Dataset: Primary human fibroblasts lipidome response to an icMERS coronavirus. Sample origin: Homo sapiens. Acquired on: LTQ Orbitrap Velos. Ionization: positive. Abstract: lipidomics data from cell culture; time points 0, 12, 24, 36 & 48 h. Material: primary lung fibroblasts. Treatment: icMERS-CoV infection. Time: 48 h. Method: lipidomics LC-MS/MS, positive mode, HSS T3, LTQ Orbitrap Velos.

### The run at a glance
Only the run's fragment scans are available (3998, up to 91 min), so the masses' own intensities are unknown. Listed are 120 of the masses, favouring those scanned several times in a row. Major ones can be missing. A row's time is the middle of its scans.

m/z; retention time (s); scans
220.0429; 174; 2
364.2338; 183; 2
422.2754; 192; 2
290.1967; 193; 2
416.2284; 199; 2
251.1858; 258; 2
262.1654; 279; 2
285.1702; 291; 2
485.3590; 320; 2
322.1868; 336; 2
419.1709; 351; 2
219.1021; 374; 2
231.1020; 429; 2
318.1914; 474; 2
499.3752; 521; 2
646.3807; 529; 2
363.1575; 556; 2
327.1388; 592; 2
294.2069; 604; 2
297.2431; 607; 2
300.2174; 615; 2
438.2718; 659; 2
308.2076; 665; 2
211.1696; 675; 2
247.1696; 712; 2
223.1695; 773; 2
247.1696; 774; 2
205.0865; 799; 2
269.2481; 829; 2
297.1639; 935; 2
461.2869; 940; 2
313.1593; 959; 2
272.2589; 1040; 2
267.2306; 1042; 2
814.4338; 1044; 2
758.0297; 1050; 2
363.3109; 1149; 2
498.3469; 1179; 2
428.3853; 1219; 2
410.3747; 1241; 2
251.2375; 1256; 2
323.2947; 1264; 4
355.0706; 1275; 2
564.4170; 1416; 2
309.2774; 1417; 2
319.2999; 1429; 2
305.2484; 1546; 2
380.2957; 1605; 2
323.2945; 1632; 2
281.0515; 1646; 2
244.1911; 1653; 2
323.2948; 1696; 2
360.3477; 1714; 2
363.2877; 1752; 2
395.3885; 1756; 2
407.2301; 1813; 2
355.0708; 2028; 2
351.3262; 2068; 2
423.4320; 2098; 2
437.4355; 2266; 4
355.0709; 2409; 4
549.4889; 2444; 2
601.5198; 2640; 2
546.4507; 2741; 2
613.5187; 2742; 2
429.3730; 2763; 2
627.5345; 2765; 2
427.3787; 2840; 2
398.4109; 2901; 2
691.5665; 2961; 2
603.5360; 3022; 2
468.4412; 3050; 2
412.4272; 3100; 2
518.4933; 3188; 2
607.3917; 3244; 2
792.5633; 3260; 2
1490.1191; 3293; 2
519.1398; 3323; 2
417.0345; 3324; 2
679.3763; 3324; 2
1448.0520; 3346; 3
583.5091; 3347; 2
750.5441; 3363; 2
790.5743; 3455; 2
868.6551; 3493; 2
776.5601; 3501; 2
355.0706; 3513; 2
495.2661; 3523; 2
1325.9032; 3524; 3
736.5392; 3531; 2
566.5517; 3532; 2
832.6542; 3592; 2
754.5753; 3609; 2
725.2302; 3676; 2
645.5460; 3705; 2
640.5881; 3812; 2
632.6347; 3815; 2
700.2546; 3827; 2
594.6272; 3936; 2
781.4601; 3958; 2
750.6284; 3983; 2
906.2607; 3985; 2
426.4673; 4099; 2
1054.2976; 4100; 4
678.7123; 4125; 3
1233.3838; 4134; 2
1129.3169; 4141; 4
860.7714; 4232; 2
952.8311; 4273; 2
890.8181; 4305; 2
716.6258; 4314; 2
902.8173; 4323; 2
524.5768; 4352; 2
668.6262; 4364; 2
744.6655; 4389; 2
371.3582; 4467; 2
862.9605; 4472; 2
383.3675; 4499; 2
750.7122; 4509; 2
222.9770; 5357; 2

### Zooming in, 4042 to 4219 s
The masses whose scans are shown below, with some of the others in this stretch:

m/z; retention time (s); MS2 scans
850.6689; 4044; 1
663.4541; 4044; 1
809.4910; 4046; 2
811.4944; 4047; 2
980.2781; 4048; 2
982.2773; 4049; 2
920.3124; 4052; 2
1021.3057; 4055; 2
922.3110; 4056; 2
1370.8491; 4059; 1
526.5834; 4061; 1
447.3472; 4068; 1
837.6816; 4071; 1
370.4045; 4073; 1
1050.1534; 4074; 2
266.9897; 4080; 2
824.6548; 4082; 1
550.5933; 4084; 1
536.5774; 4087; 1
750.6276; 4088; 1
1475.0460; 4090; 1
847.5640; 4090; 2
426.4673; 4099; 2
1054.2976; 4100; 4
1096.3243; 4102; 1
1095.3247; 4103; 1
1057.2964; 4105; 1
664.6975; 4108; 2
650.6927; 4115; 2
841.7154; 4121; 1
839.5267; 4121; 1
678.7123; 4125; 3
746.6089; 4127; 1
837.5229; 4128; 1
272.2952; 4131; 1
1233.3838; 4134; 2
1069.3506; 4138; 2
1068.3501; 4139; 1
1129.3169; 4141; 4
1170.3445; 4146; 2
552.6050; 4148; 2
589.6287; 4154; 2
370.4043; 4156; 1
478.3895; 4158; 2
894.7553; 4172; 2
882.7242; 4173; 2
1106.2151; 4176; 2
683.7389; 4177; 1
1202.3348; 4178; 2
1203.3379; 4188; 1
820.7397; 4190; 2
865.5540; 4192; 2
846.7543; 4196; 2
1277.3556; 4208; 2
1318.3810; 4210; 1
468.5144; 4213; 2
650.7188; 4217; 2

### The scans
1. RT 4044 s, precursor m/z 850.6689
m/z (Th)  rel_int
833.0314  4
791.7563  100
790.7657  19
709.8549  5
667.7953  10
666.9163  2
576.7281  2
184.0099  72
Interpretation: Ion formula probably C50H93NO7P+. Some main peaks are unassigned, so the spectrum may be mixed.

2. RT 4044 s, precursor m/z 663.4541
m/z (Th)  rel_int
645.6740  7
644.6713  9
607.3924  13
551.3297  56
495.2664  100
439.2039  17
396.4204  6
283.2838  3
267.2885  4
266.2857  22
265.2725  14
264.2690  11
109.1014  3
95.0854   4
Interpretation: Likely Tris(2,4-di-tert-butylphenyl)phosphate, CC(C)(C)c1ccc(OP(=O)(Oc2ccc(C(C)(C)C)cc2C(C)(C)C)Oc2ccc(C(C)(C)C)cc2C(C)(C)C)c(C(C)(C)C)c1 (C42H63O4P, [M+H]+).
Peak assignments: 95.0854 = C7H11+; 439.2039 = C26H32O4P+; 495.2664 = C30H40O4P+; 551.3297 = C34H48O4P+; 607.3924 = C38H56O4P+
Candidates for C42H63O4P [M+H]+, with the chance of each: Tris(2,4-di-tert-butylphenyl)phosphate, CC(C)(C)c1ccc(OP(=O)(Oc2ccc(C(C)(C)C)cc2C(C)(C)C)Oc2ccc(C(C)(C)C)cc2C(C)(C)C)c(C(C)(C)C)c1 76%; tris(3,5-ditert-butylphenyl) phosphate, CC(C)(C)c1cc(OP(=O)(Oc2cc(C(C)(C)C)cc(C(C)(C)C)c2)Oc2cc(C(C)(C)C)cc(C(C)(C)C)c2)cc(C(C)(C)C)c1 4%; not listed 20%

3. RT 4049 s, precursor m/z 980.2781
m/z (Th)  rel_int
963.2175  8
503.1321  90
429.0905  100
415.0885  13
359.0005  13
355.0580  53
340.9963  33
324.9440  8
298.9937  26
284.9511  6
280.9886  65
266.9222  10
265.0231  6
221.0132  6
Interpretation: Likely siloxane background ion. A better scan would help confirm this.

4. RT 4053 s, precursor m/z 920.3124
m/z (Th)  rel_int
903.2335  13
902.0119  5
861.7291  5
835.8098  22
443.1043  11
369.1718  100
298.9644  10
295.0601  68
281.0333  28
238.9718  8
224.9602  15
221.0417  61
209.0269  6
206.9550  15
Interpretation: Likely siloxane background ion. A better scan would help confirm this.

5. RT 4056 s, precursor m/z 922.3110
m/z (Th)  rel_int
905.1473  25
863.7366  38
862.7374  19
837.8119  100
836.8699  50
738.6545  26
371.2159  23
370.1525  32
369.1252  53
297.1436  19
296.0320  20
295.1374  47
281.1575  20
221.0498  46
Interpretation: Likely siloxane background ion. A better scan would help confirm this.

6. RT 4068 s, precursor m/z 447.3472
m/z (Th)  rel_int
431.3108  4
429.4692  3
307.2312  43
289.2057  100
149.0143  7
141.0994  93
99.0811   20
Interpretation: Likely formula C28H46O4 ([M+H]+, ion C28H47O4+). Some main peaks are unassigned, so the spectrum may be mixed.

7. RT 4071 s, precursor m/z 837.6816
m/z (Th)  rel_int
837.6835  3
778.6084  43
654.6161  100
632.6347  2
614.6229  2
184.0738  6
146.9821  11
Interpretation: Probably SM 42:1;O2, C47H95N2O6P, as [M+Na]+.
Peak assignments: 146.9821 = C2H5NaO4P+; 654.6161 = C42H81NNaO2+; 778.6084 = C44H86NNaO6P+; 837.6835 = precursor

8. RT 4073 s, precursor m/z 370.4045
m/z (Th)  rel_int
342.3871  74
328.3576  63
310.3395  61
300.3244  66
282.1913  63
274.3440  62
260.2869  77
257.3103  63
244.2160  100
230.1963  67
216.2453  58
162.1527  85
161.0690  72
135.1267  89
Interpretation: Neutral losses: C3H6 to 328.3576.

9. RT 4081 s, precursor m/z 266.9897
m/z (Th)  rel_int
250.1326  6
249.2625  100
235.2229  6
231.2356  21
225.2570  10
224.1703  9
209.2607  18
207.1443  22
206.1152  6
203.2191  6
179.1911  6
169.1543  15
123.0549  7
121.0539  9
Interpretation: Likely inorganic or metal-containing ion. A better scan would help confirm this.

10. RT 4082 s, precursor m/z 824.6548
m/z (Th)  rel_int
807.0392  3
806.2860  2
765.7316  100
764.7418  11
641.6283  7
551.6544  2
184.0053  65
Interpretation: Ion formula probably C48H91NO7P+. A better scan would help confirm this. Some main peaks are unassigned, so the spectrum may be mixed.

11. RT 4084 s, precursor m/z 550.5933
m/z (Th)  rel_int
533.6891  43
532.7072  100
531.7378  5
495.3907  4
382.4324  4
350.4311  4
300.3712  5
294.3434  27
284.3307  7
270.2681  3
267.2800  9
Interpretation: Ion formula probably C37H76NO+. A better scan would help confirm this.

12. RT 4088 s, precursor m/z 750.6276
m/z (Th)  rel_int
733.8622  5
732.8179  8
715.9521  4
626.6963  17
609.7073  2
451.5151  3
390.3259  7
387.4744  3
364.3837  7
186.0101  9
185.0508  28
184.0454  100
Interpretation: Ion formula probably C45H84NO7+. A better scan would help confirm this.
Peak assignments: 184.0454 = C4H10NO7+

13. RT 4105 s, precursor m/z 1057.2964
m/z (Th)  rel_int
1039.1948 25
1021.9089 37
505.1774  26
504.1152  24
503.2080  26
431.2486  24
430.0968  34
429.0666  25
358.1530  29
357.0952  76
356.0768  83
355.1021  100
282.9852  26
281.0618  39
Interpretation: Likely siloxane background ion. A better scan would help confirm this.

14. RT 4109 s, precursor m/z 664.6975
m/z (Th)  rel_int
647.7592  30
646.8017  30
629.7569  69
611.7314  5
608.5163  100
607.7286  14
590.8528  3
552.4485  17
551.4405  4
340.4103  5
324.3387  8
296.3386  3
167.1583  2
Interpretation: Ion formula probably C44H90NO2+. A better scan would help confirm this. Some main peaks are unassigned, so the spectrum may be mixed.

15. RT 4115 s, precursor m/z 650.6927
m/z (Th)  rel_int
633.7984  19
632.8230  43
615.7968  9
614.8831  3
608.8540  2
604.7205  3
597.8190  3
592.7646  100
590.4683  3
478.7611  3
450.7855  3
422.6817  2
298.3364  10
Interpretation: Likely inorganic or metal-containing ion.

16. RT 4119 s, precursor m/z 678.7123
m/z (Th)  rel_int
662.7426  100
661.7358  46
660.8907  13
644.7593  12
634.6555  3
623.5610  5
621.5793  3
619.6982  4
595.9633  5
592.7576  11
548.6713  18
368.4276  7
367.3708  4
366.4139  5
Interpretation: Likely inorganic or metal-containing ion.

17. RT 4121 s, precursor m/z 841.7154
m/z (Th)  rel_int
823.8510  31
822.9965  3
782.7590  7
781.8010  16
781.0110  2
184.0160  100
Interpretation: Probably SM 44:2;O2, C49H97N2O6P, as [M+H]+. A better scan would help confirm this.
Peak assignments: 184.0160 = C7H7NO3P+

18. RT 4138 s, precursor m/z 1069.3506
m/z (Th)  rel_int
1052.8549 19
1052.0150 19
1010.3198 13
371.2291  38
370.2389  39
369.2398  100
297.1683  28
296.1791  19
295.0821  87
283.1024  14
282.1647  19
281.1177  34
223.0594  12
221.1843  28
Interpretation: Likely siloxane background ion. A better scan would help confirm this.

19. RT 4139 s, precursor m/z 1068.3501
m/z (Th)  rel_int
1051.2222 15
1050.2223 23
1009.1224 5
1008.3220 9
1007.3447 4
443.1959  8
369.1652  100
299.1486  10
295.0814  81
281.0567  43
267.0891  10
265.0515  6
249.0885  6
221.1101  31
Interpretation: Likely siloxane background ion. A better scan would help confirm this.

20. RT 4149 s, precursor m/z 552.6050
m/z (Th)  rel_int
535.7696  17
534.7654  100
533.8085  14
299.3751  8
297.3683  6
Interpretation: Likely inorganic or metal-containing ion.

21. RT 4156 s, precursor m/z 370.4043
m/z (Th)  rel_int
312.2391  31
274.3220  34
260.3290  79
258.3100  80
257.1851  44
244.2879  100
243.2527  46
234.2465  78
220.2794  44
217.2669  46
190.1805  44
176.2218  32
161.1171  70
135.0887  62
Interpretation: Ion formula probably C24H52NO+. A better scan would help confirm this. Some main peaks are unassigned, so the spectrum may be mixed.

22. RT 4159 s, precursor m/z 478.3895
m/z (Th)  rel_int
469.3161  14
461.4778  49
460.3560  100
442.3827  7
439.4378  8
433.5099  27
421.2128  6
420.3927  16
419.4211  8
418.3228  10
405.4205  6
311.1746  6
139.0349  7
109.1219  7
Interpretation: Ion formula probably C29H52NO4+.

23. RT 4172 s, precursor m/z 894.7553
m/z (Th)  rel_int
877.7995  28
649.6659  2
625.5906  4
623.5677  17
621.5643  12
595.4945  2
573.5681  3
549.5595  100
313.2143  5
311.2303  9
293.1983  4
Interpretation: Ion formula probably C57H100NO6+.
Peak assignments: 549.5595 = C37H73O2+

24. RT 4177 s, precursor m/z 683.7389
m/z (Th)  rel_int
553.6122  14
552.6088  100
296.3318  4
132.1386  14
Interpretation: Likely inorganic or metal-containing ion.

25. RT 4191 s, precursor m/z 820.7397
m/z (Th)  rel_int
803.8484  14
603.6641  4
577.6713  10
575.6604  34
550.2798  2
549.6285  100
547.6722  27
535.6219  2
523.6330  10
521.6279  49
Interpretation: Ion formula probably C51H98NO6+. A better scan would help confirm this.

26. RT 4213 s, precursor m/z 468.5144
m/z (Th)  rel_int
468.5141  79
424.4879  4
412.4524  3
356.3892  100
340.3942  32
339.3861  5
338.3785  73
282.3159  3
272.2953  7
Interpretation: Likely formula C31H66NO ([M]+, ion C31H66NO+).
Peak assignments: 272.2953 = C17H38NO+; 338.3785 = C23H48N+; 340.3942 = C23H50N+; 356.3892 = C23H50NO+; 468.5141 = precursor

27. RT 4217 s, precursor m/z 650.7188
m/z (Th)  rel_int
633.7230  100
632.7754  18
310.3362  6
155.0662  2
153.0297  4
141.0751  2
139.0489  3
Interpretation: Likely inorganic or metal-containing ion.

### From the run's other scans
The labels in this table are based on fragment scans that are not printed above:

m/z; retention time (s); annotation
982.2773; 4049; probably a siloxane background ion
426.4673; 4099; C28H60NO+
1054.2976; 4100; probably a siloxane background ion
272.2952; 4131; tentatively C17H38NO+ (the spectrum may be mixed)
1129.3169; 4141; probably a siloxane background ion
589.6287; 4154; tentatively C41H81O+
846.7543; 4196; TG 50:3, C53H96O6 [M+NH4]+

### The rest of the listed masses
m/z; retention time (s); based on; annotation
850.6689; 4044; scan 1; tentatively C50H93NO7P+ (the spectrum may be mixed)
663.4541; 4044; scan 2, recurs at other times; likely Tris(2,4-di-tert-butylphenyl)phosphate, C42H63O4P [M+H]+, usually a lab contaminant (perhaps background, or a peak's tail)
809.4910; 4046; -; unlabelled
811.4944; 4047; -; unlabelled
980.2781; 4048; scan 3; probably a siloxane background ion
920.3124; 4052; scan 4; probably a siloxane background ion
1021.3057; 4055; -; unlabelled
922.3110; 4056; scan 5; probably a siloxane background ion
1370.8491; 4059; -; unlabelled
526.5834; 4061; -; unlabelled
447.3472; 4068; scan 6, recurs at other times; probably C28H46O4 [M+H]+ (the spectrum may be mixed) (perhaps background, or a peak's tail)
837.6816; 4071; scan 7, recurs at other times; likely SM 42:1;O2, C47H95N2O6P [M+Na]+ (perhaps background, or a peak's tail)
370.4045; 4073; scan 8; unlabelled
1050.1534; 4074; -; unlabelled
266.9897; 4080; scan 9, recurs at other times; probably an inorganic or metal-containing ion (perhaps background, or a peak's tail)
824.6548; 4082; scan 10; tentatively C48H91NO7P+ (the spectrum may be mixed)
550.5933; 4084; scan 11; tentatively C37H76NO+
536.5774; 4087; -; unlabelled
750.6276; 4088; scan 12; tentatively C45H84NO7+
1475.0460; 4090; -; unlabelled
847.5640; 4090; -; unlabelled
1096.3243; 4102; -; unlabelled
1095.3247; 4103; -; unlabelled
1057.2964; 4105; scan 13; probably a siloxane background ion
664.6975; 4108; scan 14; tentatively C44H90NO2+ (the spectrum may be mixed)
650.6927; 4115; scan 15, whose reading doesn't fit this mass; unlabelled
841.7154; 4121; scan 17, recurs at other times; likely SM 44:2;O2, C49H97N2O6P [M+H]+ (perhaps background, or a peak's tail)
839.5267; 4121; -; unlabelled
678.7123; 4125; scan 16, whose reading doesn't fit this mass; unlabelled
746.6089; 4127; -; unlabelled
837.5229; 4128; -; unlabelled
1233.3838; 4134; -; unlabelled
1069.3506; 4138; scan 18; probably a siloxane background ion
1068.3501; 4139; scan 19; probably a siloxane background ion
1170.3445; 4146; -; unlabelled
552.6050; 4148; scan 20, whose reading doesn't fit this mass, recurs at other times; unlabelled (perhaps background, or a peak's tail)
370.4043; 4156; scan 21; tentatively C24H52NO+ (the spectrum may be mixed)
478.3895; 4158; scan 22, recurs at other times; tentatively C29H52NO4+ (perhaps background, or a peak's tail)
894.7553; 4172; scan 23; tentatively C57H100NO6+
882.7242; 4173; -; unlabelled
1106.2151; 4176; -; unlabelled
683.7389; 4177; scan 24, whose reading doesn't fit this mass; unlabelled
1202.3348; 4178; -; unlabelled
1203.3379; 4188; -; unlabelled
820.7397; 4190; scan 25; tentatively C51H98NO6+
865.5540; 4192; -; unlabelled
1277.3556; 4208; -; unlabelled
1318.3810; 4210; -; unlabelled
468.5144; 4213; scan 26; probably C31H66NO [M]+
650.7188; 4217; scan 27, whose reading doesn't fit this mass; unlabelled